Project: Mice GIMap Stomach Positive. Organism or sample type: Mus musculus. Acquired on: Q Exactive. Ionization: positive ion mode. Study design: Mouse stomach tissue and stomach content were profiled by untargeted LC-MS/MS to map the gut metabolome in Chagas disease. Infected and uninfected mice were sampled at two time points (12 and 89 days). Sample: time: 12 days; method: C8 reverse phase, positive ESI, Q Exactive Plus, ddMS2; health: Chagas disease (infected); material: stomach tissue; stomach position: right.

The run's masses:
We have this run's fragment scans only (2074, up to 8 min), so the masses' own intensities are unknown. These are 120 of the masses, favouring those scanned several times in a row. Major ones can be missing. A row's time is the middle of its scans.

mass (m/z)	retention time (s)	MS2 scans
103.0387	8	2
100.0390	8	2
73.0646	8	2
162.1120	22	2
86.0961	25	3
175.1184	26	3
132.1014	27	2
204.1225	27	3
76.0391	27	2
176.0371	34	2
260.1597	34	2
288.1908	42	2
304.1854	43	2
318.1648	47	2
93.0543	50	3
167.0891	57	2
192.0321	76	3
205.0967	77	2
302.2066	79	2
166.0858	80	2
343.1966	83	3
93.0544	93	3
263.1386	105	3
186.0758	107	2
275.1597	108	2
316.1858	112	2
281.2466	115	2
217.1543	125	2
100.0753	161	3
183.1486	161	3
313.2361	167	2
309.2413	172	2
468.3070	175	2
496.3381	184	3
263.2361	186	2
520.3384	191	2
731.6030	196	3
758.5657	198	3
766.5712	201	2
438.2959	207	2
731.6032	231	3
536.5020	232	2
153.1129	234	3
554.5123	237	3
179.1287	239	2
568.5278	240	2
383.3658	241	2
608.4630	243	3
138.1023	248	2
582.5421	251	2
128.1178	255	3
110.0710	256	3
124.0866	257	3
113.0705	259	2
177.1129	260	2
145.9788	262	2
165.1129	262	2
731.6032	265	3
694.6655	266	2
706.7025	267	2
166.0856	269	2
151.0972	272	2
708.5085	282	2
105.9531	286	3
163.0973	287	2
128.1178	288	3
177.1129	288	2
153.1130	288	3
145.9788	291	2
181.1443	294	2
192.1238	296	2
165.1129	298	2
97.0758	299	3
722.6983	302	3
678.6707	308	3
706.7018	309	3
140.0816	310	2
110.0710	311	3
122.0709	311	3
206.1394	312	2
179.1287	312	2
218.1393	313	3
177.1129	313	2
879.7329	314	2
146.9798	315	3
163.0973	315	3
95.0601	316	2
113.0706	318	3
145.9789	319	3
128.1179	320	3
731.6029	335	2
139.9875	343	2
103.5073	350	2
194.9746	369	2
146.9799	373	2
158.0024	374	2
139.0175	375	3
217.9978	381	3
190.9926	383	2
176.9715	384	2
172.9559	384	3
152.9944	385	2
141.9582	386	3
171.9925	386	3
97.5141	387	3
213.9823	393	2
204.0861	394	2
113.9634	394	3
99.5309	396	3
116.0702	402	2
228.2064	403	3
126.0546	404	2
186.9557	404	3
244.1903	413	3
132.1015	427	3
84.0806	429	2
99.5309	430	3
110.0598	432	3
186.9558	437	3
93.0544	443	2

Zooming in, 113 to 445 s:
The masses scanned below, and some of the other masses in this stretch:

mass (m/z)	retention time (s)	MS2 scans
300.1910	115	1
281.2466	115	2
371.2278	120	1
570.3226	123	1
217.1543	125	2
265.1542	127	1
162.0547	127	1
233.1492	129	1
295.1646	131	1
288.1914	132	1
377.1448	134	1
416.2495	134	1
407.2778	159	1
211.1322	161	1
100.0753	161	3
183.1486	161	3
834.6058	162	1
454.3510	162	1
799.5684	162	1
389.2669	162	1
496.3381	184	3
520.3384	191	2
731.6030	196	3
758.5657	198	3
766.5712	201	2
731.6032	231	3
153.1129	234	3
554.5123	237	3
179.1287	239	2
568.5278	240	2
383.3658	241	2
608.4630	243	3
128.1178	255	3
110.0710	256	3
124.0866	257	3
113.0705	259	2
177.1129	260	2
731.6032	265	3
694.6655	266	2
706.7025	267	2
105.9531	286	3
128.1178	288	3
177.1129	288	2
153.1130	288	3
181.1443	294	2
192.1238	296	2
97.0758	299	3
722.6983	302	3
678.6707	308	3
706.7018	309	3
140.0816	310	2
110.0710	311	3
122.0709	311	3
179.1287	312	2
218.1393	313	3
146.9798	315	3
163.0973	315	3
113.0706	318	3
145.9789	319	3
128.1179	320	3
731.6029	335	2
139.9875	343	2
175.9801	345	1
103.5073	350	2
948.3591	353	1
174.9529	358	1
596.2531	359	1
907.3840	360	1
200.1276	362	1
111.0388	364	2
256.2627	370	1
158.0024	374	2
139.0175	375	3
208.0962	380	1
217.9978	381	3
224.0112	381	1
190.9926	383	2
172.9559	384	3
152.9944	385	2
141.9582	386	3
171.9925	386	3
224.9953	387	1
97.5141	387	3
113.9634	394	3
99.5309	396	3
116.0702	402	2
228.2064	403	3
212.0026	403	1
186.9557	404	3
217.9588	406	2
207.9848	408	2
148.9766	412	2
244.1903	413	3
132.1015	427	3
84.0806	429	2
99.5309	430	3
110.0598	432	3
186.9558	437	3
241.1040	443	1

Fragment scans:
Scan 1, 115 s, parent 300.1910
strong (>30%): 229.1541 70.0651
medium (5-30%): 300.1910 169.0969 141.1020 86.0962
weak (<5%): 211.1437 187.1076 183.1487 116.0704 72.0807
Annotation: Likely formula C14H25N3O4 ([M+H]+, ion C14H26N3O4+).
Annotated peaks: m/z 70.0651 C4H8N+; m/z 86.0962 C5H12N+; m/z 141.1020 C7H13N2O+; m/z 169.0969 C8H13N2O2+; m/z 229.1541 C11H21N2O3+; m/z 300.1910 precursor
Candidates for C14H25N3O4 [M+H]+, with the chance of each: Ala-Pro-Ile, CCC(C)C(NC(=O)C1CCCN1C(=O)C(C)N)C(=O)O (0.48); Ala-Pro-Leu, CC(C)CC(NC(=O)C1CCCN1C(=O)C(C)N)C(=O)O (0.12); something else (0.40)

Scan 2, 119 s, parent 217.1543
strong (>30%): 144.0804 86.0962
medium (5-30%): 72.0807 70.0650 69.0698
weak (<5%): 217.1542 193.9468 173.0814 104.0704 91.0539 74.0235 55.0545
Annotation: Likely formula C10H20N2O3 ([M+H]+, ion C10H21N2O3+). Class: Carboxylic acids and derivatives.
Annotated peaks: m/z 69.0698 C5H9+; m/z 70.0650 C4H8N+; m/z 72.0807 C4H10N+; m/z 86.0962 C5H12N+; m/z 217.1542 precursor

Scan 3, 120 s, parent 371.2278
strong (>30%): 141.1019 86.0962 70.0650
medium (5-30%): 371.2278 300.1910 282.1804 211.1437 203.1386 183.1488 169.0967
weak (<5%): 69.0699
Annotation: Likely formula C17H30N4O5 ([M+H]+, ion C17H31N4O5+). Class: Polypeptides.
Annotated peaks: m/z 70.0650 C4H8N+; m/z 86.0962 C5H12N+; m/z 141.1019 C7H13N2O+; m/z 169.0967 C8H13N2O2+; m/z 183.1488 C10H19N2O+; m/z 203.1386 C9H19N2O3+; m/z 211.1437 C11H19N2O2+; m/z 282.1804 C14H24N3O3+; m/z 300.1910 C14H26N3O4+; m/z 371.2278 precursor
Candidates for C17H30N4O5 [M+H]+, with the chance of each: CCC(C)C(NC(=O)C1CCCN1C(=O)C(C)N)C(=O)NC(C)C(=O)O (in silico) (0.19); something else (0.81)

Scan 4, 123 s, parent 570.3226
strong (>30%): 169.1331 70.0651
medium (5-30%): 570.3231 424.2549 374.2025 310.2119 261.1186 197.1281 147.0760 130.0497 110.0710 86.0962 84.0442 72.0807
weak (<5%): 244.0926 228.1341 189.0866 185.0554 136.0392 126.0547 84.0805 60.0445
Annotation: Likely formula C25H43N7O8 ([M+H]+, ion C25H44N7O8+). Class: Polypeptides.
Annotated peaks: m/z 70.0651 C4H8N+; m/z 72.0807 C4H10N+; m/z 84.0442 C4H6NO+; m/z 84.0805 C5H10N+; m/z 86.0962 C5H12N+; m/z 110.0710 C5H8N3+; m/z 130.0497 C5H8NO3+; m/z 147.0760 C5H11N2O3+; m/z 169.1331 C9H17N2O+; m/z 197.1281 C10H17N2O2+; m/z 261.1186 C9H17N4O5+; m/z 310.2119 C16H28N3O3+; m/z 374.2025 C15H28N5O6+; m/z 424.2549 C20H34N5O5+; m/z 570.3231 precursor
Candidates for C25H43N7O8 [M+H]+, with the chance of each: CCC(C)C(NC(=O)C(NC(=O)C1CCCN1)C(C)C)C(=O)NC(CC(N)=O)C(=O)NC(CCC(N)=O)C(=O)O (in silico) (0.16); something else (0.84)

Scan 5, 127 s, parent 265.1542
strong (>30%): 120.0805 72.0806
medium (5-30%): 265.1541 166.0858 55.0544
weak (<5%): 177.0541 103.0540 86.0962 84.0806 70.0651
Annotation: Neutral formula C14H20N2O3 ([M+H]+); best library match Valylphenylalanine, SMILES CC(C)C(N)C(O)=NC(Cc1ccccc1)C(=O)O.
Annotated peaks: m/z 72.0806 C4H10N+; m/z 103.0540 C8H7+; m/z 120.0805 C8H10N+ phenylalanine immonium; m/z 166.0858 C9H12NO2+; m/z 265.1541 precursor

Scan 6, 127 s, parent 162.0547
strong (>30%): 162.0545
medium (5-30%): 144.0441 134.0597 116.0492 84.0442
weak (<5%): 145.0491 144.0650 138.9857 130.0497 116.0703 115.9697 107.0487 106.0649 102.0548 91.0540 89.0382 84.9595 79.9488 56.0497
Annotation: Likely formula C9H7NO2 ([M+H]+, ion C9H8NO2+).
Annotated peaks: m/z 89.0382 C7H5+; m/z 91.0540 C7H7+; m/z 106.0649 C7H8N+; m/z 107.0487 C7H7O+; m/z 116.0492 C8H6N+; m/z 134.0597 C8H8NO+; m/z 144.0441 C9H6NO+; m/z 162.0545 precursor
Candidates for C9H7NO2 [M+H]+, with the chance of each: 2,8-Quinolinediol, O=c1ccc2cccc(O)c2[nH]1 (0.11); Quinoline-4,8-diol, Oc1ccnc2c(O)cccc12 (0.10); 3-hydroxy-1H-quinolin-2-one, O=c1[nH]c2ccccc2cc1O (0.04); 4,6-Dihydroxyquinoline, O=c1cc[nH]c2ccc(O)cc12 (0.04); 1,5-isoquinolinediol, O=c1[nH]ccc2c(O)cccc12 (0.03); something else (0.68)

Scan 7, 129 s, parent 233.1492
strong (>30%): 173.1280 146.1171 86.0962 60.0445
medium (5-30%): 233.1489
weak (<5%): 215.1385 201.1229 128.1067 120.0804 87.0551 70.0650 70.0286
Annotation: Likely formula C10H20N2O4 ([M+H]+, ion C10H21N2O4+). Class: Carboxylic acids and derivatives.
Annotated peaks: m/z 60.0445 C2H6NO+; m/z 86.0962 C5H12N+; m/z 87.0551 C3H7N2O+; m/z 146.1171 C7H16NO2+; m/z 173.1280 C8H17N2O2+; m/z 233.1489 precursor
Candidates for C10H20N2O4 [M+H]+, with the chance of each: CCC(C)C(NC(=O)C(N)CO)C(=O)OC (in silico) (0.12); something else (0.88)

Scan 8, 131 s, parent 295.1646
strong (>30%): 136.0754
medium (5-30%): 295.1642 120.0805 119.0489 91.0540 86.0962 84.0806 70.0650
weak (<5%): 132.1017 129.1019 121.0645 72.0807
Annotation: Putatively H-Tyr-Leu-OH (C15H22N2O4, [M+H]+): CC(C)CC(NC(=O)C(N)Cc1ccc(O)cc1)C(=O)O Could also be H-Tyr-Ile-OH (CCC(C)C(NC(=O)C(N)Cc1ccc(O)cc1)C(=O)O).
Annotated peaks: m/z 70.0650 C4H8N+; m/z 72.0807 C4H10N+; m/z 84.0806 C5H10N+; m/z 86.0962 C5H12N+; m/z 91.0540 C7H7+; m/z 119.0489 C8H7O+; m/z 120.0805 C8H10N+; m/z 121.0645 C8H9O+; m/z 129.1019 C6H13N2O+; m/z 132.1017 C6H14NO2+; m/z 136.0754 C8H10NO+; m/z 295.1642 precursor

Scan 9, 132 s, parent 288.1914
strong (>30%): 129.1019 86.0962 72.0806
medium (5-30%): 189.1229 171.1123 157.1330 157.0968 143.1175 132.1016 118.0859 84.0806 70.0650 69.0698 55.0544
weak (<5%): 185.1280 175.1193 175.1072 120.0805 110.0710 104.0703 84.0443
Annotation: Likely formula C13H25N3O4 ([M+H]+, ion C13H26N3O4+).
Annotated peaks: m/z 55.0544 C4H7+; m/z 69.0698 C5H9+; m/z 70.0650 C4H8N+; m/z 72.0806 C4H10N+; m/z 84.0806 C5H10N+; m/z 86.0962 C5H12N+; m/z 118.0859 C5H12NO2+; m/z 120.0805 C8H10N+; m/z 129.1019 C6H13N2O+; m/z 132.1016 C6H14NO2+; m/z 143.1175 C7H15N2O+; m/z 157.0968 C7H13N2O2+; m/z 157.1330 C8H17N2O+; m/z 171.1123 C8H15N2O2+; m/z 185.1280 C9H17N2O2+; m/z 189.1229 C8H17N2O3+
Candidates for C13H25N3O4 [M+H]+, with the chance of each: Gly-Ile-Val, CCC(C)C(NC(=O)CN)C(=O)NC(C(=O)O)C(C)C (0.07); Gly-Val-Ile, CCC(C)C(NC(=O)C(NC(=O)CN)C(C)C)C(=O)O (0.06); something else (0.87)

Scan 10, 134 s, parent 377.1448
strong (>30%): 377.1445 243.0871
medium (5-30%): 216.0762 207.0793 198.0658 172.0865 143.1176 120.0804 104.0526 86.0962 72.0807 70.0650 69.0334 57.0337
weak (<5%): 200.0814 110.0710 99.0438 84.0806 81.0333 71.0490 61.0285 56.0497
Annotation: Formula C17H20N4O6, ion [M+H]+. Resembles Riboflavin (Cc1cc2nc3c(=O)[nH]c(=O)nc-3n(CC(O)C(O)C(O)CO)c2cc1C) but not peak for peak; possibly an isomer.
Annotated peaks: m/z 57.0337 C3H5O+; m/z 61.0285 C2H5O2+; m/z 69.0334 C4H5O+; m/z 71.0490 C4H7O+; m/z 81.0333 C5H5O+; m/z 99.0438 C5H7O2+; m/z 172.0865 C10H10N3+; m/z 198.0658 C11H8N3O+; m/z 200.0814 C11H10N3O+; m/z 216.0762 C11H10N3O2+; m/z 243.0871 C12H11N4O2+; m/z 377.1445 precursor

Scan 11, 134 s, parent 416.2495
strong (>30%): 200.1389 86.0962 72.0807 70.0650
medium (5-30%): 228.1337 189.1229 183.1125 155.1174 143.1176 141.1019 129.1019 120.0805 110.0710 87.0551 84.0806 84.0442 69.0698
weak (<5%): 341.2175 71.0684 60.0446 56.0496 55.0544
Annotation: Likely formula C18H33N5O6 ([M+H]+, ion C18H34N5O6+).
Annotated peaks: m/z 55.0544 C4H7+; m/z 56.0496 C3H6N+; m/z 60.0446 C2H6NO+; m/z 69.0698 C5H9+; m/z 70.0650 C4H8N+; m/z 72.0807 C4H10N+; m/z 84.0442 C4H6NO+; m/z 84.0806 C5H10N+; m/z 86.0962 C5H12N+; m/z 87.0551 C3H7N2O+; m/z 110.0710 C5H8N3+; m/z 120.0805 C8H10N+; m/z 129.1019 C6H13N2O+; m/z 141.1019 C7H13N2O+; m/z 143.1176 C7H15N2O+; m/z 155.1174 C8H15N2O+; m/z 183.1125 C9H15N2O2+; m/z 189.1229 C8H17N2O3+; m/z 200.1389 C9H18N3O2+; m/z 228.1337 C10H18N3O3+; m/z 341.2175 C16H29N4O4+

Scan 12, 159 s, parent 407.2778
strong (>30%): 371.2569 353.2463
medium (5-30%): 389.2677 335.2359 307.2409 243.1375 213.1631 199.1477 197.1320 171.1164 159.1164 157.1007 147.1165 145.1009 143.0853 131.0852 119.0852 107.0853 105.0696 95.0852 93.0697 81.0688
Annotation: 3-alpha-7-beta-12-keto, C24H38O5, [M+H]+, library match (level 2). SMILES CC(CCC(=O)O)C1CCC2C3C(O)CC4CC(O)CCC4(C)C3CC(=O)C12C Isomers are not excluded.
Annotated peaks: m/z 81.0688 C6H9+; m/z 93.0697 C7H9+; m/z 95.0852 C7H11+; m/z 105.0696 C8H9+; m/z 107.0853 C8H11+; m/z 119.0852 C9H11+; m/z 131.0852 C10H11+; m/z 143.0853 C11H11+; m/z 145.1009 C11H13+; m/z 147.1165 C11H15+; m/z 157.1007 C12H13+; m/z 159.1164 C12H15+; m/z 171.1164 C13H15+; m/z 197.1320 C15H17+; m/z 199.1477 C15H19+; m/z 213.1631 C16H21+; m/z 307.2409 C23H31+; m/z 335.2359 C24H31O+; m/z 353.2463 C24H33O2+; m/z 371.2569 C24H35O3+; m/z 389.2677 C24H37O4+

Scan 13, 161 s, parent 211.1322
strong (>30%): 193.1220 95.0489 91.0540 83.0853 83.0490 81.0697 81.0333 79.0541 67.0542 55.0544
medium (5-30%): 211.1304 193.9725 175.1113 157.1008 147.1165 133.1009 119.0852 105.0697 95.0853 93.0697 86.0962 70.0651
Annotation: Formula only (level 4): ion C12H19O3+; adduct uncertain.
Annotated peaks: m/z 55.0544 C4H7+; m/z 67.0542 C5H7+; m/z 79.0541 C6H7+; m/z 81.0333 C5H5O+; m/z 81.0697 C6H9+; m/z 83.0490 C5H7O+; m/z 83.0853 C6H11+; m/z 91.0540 C7H7+; m/z 93.0697 C7H9+; m/z 95.0489 C6H7O+; m/z 95.0853 C7H11+; m/z 105.0697 C8H9+; m/z 119.0852 C9H11+; m/z 133.1009 C10H13+; m/z 147.1165 C11H15+; m/z 157.1008 C12H13+; m/z 175.1113 C12H15O+; m/z 193.1220 C12H17O2+; m/z 211.1304 precursor

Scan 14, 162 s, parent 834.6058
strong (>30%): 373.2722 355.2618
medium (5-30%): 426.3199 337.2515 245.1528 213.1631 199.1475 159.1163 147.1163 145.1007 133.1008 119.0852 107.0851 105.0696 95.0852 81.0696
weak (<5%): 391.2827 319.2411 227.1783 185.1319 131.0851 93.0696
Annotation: Composition C48H84NO10+; not identified further.
Annotated peaks: m/z 81.0696 C6H9+; m/z 93.0696 C7H9+; m/z 95.0852 C7H11+; m/z 105.0696 C8H9+; m/z 107.0851 C8H11+; m/z 119.0852 C9H11+; m/z 131.0851 C10H11+; m/z 133.1008 C10H13+; m/z 145.1007 C11H13+; m/z 147.1163 C11H15+; m/z 159.1163 C12H15+; m/z 185.1319 C14H17+; m/z 199.1475 C15H19+; m/z 213.1631 C16H21+; m/z 227.1783 C17H23+; m/z 245.1528 C16H21O2+; m/z 319.2411 C24H31+; m/z 337.2515 C24H33O+; m/z 355.2618 C24H35O2+; m/z 373.2722 C24H37O3+; m/z 391.2827 C24H39O4+; m/z 426.3199 C24H44NO5+

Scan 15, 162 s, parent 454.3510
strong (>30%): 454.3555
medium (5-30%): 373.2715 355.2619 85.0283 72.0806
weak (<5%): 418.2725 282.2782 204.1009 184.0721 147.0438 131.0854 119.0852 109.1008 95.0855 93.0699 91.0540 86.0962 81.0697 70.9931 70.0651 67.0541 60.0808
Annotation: Lipid: CAR 19:2;O (C26H47NO5, [M+H]+).
Annotated peaks: m/z 60.0808 C3H10N+; m/z 67.0541 C5H7+; m/z 70.0651 C4H8N+; m/z 72.0806 C4H10N+; m/z 81.0697 C6H9+; m/z 85.0283 C4H5O2+; m/z 86.0962 C5H12N+; m/z 91.0540 C7H7+; m/z 93.0699 C7H9+; m/z 95.0855 C7H11+; m/z 109.1008 C8H13+; m/z 119.0852 C9H11+; m/z 131.0854 C10H11+; m/z 147.0438 C9H7O2+; m/z 204.1009 C12H14NO2+; m/z 282.2782 C18H36NO+; m/z 355.2619 C24H35O2+; m/z 454.3555 precursor

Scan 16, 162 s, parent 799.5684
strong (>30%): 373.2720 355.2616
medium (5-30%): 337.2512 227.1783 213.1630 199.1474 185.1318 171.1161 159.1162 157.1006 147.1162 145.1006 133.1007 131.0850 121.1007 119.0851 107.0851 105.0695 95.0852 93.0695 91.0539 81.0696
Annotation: Composition C48H79O9+; not identified further. This ion alone may not settle the call.
Annotated peaks: m/z 81.0696 C6H9+; m/z 91.0539 C7H7+; m/z 93.0695 C7H9+; m/z 95.0852 C7H11+; m/z 105.0695 C8H9+; m/z 107.0851 C8H11+; m/z 119.0851 C9H11+; m/z 121.1007 C9H13+; m/z 131.0850 C10H11+; m/z 133.1007 C10H13+; m/z 145.1006 C11H13+; m/z 147.1162 C11H15+; m/z 157.1006 C12H13+; m/z 159.1162 C12H15+; m/z 171.1161 C13H15+; m/z 185.1318 C14H17+; m/z 199.1474 C15H19+; m/z 213.1630 C16H21+; m/z 227.1783 C17H23+; m/z 337.2512 C24H33O+; m/z 355.2616 C24H35O2+; m/z 373.2720 C24H37O3+

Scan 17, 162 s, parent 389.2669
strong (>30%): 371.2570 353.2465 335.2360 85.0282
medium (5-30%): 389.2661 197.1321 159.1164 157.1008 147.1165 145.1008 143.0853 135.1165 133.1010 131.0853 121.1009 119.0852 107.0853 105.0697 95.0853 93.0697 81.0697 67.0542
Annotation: Elutes with scan 12, and together they fit one molecule, C24H38O5, as [M+H]+ there and [M+H-H2O]+ here. The ion is then C24H37O4+.
Annotated peaks: m/z 67.0542 C5H7+; m/z 81.0697 C6H9+; m/z 85.0282 C4H5O2+; m/z 93.0697 C7H9+; m/z 95.0853 C7H11+; m/z 105.0697 C8H9+; m/z 107.0853 C8H11+; m/z 119.0852 C9H11+; m/z 121.1009 C9H13+; m/z 131.0853 C10H11+; m/z 133.1010 C10H13+; m/z 135.1165 C10H15+; m/z 143.0853 C11H11+; m/z 145.1008 C11H13+; m/z 147.1165 C11H15+; m/z 157.1008 C12H13+; m/z 159.1164 C12H15+; m/z 197.1321 C15H17+; m/z 335.2360 C24H31O+; m/z 353.2465 C24H33O2+; m/z 371.2570 C24H35O3+; m/z 389.2661 precursor

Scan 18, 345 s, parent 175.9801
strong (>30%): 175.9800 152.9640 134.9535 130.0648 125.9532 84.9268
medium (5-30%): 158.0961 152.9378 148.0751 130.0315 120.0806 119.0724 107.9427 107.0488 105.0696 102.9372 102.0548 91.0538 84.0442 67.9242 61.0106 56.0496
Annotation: Reads as inorganic or metal-containing ion.

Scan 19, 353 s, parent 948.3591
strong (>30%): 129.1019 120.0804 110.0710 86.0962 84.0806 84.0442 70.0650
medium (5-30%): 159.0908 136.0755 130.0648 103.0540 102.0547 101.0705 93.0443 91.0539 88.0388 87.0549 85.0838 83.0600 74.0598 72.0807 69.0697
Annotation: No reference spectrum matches. No formula scored well. Fragments with one fitting formula: 159.0908 C10H11N2+, 136.0755 C8H10NO+, 130.0648 C9H8N+, 129.1019 C6H13N2O+, 120.0804 C8H10N+, 110.0710 C5H8N3+, 103.0540 C8H7+, 102.0547 C4H8NO2+, 101.0705 C4H9N2O+, 93.0443 C5H5N2+, 91.0539 C7H7+, 88.0388 C3H6NO2+, 87.0549 C3H7N2O+, 86.0962 C5H12N+, 84.0806 C5H10N+, 84.0442 C4H6NO+, 83.0600 C4H7N2+, 74.0598 C3H8NO+, 72.0807 C4H10N+, 70.0650 C4H8N+, 69.0697 C5H9+.

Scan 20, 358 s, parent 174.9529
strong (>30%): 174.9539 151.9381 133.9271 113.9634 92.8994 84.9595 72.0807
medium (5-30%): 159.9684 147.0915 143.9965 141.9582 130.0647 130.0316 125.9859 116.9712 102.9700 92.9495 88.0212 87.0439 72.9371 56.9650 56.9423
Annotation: Reads as inorganic or metal-containing ion.

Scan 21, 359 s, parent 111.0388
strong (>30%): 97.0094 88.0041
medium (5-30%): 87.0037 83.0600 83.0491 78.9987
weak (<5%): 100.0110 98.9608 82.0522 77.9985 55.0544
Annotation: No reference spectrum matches. No formula scored well.

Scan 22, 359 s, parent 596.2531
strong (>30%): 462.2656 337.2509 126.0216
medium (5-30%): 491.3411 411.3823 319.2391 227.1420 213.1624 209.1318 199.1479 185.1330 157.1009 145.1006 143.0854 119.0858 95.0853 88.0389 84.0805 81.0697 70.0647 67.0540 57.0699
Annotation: Ion formula probably C26H46NO10S2+. Class: Steroids and steroid derivatives.
Annotated peaks: m/z 57.0699 C4H9+; m/z 67.0540 C5H7+; m/z 70.0647 C4H8N+; m/z 81.0697 C6H9+; m/z 84.0805 C5H10N+; m/z 88.0389 C3H6NO2+; m/z 95.0853 C7H11+; m/z 119.0858 C9H11+; m/z 126.0216 C2H8NO3S+; m/z 143.0854 C11H11+; m/z 145.1006 C11H13+; m/z 157.1009 C12H13+; m/z 185.1330 C14H17+; m/z 199.1479 C15H19+; m/z 209.1318 C16H17+; m/z 213.1624 C16H21+; m/z 227.1420 C16H19O+; m/z 337.2509 C24H33O+

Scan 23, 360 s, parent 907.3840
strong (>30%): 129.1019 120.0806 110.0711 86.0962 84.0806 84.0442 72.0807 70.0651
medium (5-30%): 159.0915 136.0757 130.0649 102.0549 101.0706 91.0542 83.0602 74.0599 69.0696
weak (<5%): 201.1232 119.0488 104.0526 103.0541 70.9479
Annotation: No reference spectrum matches. No formula scored well. Fragments with one fitting formula: 159.0915 C10H11N2+, 136.0757 C8H10NO+, 130.0649 C9H8N+, 129.1019 C6H13N2O+, 120.0806 C8H10N+, 110.0711 C5H8N3+, 102.0549 C4H8NO2+, 101.0706 C4H9N2O+, 91.0542 C7H7+, 86.0962 C5H12N+, 84.0806 C5H10N+, 84.0442 C4H6NO+, 83.0602 C4H7N2+, 74.0599 C3H8NO+, 72.0807 C4H10N+, 70.0651 C4H8N+, 69.0696 C5H9+.

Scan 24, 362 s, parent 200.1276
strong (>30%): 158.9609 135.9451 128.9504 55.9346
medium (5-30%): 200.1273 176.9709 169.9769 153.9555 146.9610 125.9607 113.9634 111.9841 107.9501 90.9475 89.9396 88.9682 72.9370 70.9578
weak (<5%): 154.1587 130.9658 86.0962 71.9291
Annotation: Composition C10H18NO3+; not identified further. This ion alone may not settle the call. Some main peaks are unassigned, so the spectrum may be mixed.

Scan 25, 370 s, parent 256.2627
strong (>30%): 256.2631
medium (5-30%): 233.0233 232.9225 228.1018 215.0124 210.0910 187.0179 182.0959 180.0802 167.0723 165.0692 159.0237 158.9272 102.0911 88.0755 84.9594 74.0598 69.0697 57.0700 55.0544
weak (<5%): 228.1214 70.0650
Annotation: Ion formula probably C16H34NO+. This spectrum alone may not be enough to confirm it.

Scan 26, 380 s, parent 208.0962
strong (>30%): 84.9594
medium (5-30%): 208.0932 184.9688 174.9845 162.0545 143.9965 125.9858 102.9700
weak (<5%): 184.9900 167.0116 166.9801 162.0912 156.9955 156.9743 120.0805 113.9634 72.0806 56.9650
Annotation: Composition C11H14NO3+; not identified further. This scan alone may not settle the call. Some main peaks are unassigned, so the spectrum may be mixed.

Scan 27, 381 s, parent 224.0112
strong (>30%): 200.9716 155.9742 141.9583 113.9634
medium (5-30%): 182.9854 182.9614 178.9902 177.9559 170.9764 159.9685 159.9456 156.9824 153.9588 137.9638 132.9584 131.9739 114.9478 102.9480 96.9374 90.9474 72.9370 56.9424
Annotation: Reads as inorganic or metal-containing ion.

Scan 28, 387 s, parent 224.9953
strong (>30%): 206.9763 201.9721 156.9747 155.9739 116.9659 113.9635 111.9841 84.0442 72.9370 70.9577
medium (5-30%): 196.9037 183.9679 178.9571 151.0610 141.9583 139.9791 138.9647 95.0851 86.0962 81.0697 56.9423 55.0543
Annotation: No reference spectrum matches. No formula scored well.

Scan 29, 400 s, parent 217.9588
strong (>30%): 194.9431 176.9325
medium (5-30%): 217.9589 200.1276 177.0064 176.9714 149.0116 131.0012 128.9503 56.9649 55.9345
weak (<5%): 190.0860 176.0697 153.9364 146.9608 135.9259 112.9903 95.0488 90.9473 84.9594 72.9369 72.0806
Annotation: Likely salt cluster ion: C4H7NO3NaK2+.

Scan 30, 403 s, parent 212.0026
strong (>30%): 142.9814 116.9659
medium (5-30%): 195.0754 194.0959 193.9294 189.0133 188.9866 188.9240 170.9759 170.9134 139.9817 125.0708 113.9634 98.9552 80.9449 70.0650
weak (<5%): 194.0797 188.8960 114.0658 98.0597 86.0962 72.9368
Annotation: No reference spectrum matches. No formula scored well.

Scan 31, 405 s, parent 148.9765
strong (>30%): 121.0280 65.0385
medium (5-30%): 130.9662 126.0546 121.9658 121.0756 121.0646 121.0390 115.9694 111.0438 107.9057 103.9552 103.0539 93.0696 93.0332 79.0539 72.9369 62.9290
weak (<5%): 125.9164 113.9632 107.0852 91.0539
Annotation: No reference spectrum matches. No formula scored well. Mass differences fit HCN to 121.9658.

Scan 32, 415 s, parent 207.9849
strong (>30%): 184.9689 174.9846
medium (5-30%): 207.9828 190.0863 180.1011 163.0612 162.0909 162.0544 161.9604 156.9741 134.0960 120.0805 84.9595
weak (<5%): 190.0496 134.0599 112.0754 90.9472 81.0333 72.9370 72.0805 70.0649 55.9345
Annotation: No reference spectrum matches. No formula scored well.

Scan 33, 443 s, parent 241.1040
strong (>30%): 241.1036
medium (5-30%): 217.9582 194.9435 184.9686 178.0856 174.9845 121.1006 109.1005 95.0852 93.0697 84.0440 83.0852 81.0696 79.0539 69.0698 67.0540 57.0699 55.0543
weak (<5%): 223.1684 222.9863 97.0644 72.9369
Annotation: Ion formula probably C10H18NaO5+. This scan alone may not settle the call.
Annotated peaks: m/z 55.0543 C4H7+; m/z 57.0699 C4H9+; m/z 67.0540 C5H7+; m/z 69.0698 C5H9+; m/z 79.0539 C6H7+; m/z 81.0696 C6H9+; m/z 83.0852 C6H11+; m/z 93.0697 C7H9+; m/z 95.0852 C7H11+; m/z 97.0644 C6H9O+; m/z 109.1005 C8H13+; m/z 121.1006 C9H13+; m/z 241.1036 precursor

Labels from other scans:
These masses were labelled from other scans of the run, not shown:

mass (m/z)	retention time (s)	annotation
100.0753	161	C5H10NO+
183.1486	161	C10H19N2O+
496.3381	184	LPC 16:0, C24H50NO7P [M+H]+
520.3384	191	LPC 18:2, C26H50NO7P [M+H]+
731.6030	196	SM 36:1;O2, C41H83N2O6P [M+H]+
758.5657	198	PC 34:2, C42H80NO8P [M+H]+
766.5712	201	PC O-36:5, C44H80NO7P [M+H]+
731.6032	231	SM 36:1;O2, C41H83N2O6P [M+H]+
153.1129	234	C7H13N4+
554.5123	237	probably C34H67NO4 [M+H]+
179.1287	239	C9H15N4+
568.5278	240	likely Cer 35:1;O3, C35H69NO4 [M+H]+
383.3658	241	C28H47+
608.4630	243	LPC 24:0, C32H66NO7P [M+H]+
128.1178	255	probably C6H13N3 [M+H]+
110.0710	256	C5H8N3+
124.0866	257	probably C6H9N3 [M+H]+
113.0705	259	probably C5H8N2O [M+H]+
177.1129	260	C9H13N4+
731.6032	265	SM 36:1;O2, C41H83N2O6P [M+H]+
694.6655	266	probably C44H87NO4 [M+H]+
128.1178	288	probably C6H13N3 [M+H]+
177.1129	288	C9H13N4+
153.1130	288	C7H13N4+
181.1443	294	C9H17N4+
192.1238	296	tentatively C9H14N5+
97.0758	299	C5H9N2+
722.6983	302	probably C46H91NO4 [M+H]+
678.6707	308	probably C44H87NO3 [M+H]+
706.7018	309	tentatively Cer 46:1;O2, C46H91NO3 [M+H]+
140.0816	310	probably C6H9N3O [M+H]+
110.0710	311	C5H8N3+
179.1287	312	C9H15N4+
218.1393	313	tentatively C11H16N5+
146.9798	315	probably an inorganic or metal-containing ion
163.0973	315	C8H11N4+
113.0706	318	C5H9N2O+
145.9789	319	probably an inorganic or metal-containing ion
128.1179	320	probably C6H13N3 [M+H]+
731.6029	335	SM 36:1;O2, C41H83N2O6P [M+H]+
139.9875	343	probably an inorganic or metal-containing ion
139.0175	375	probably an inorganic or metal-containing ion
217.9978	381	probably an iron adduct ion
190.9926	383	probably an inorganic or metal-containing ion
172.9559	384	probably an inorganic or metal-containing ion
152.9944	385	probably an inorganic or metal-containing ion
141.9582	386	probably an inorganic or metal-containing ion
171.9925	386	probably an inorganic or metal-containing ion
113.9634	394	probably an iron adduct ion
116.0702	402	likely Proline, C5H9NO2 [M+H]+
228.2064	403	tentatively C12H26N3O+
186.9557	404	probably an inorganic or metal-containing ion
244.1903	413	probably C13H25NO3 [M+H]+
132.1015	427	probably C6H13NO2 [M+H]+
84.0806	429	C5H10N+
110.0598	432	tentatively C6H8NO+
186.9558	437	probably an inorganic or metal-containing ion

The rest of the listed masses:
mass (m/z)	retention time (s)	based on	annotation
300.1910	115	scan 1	probably C14H25N3O4 [M+H]+
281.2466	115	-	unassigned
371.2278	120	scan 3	probably C17H30N4O5 [M+H]+
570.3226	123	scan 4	probably C25H43N7O8 [M+H]+
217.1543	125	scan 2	probably C10H20N2O3 [M+H]+
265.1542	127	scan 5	putatively Valylphenylalanine, C14H20N2O3 [M+H]+
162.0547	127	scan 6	probably C9H7NO2 [M+H]+
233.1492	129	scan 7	probably C10H20N2O4 [M+H]+
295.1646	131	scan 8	putatively H-Tyr-Leu-OH or an isomer, C15H22N2O4 [M+H]+
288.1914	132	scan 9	probably C13H25N3O4 [M+H]+
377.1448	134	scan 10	tentatively Riboflavin or an isomer, C17H20N4O6 [M+H]+
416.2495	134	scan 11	probably C18H33N5O6 [M+H]+
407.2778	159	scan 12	putatively 3-alpha-7-beta-12-keto, C24H38O5 [M+H]+
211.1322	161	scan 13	C12H19O3+
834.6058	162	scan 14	C48H84NO10+
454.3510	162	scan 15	CAR 19:2;O, C26H47NO5 [M+H]+
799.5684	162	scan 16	probably C48H79O9+
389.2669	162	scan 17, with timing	probably [M+H-H2O]+ of the molecule that gives 407.2778 (putatively 3-alpha-7-beta-12-keto)
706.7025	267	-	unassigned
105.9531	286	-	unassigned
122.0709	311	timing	probably [M+H-H2O]+ of the molecule that gives 140.0816 (C6H9N3O)
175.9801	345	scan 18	probably an inorganic or metal-containing ion
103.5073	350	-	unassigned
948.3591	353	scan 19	unassigned
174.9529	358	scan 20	probably an inorganic or metal-containing ion
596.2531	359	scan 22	tentatively C26H46NO10S2+
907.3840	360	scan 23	unassigned
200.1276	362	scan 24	probably C10H18NO3+ (the spectrum may be mixed)
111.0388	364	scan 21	unassigned
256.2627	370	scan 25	tentatively C16H34NO+
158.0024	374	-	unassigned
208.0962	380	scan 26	probably C11H14NO3+ (the spectrum may be mixed)
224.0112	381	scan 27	probably an inorganic or metal-containing ion
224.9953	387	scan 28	unassigned
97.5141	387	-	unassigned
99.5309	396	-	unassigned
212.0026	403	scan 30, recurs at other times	unassigned (perhaps background, or a peak's tail)
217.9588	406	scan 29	probably a salt cluster ion
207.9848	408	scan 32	unassigned
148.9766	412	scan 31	unassigned
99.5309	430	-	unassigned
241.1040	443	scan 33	tentatively C10H18NaO5+

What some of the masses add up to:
- At 159 s, 2 masses probably come from one molecule, putatively 3-alpha-7-beta-12-keto (C24H38O5): 407.2778 [M+H]+ and 389.2669 [M+H-H2O]+.
- At 310 s, 2 masses probably come from one molecule, C6H9N3O: 140.0816 [M+H]+ and 122.0709 [M+H-H2O]+.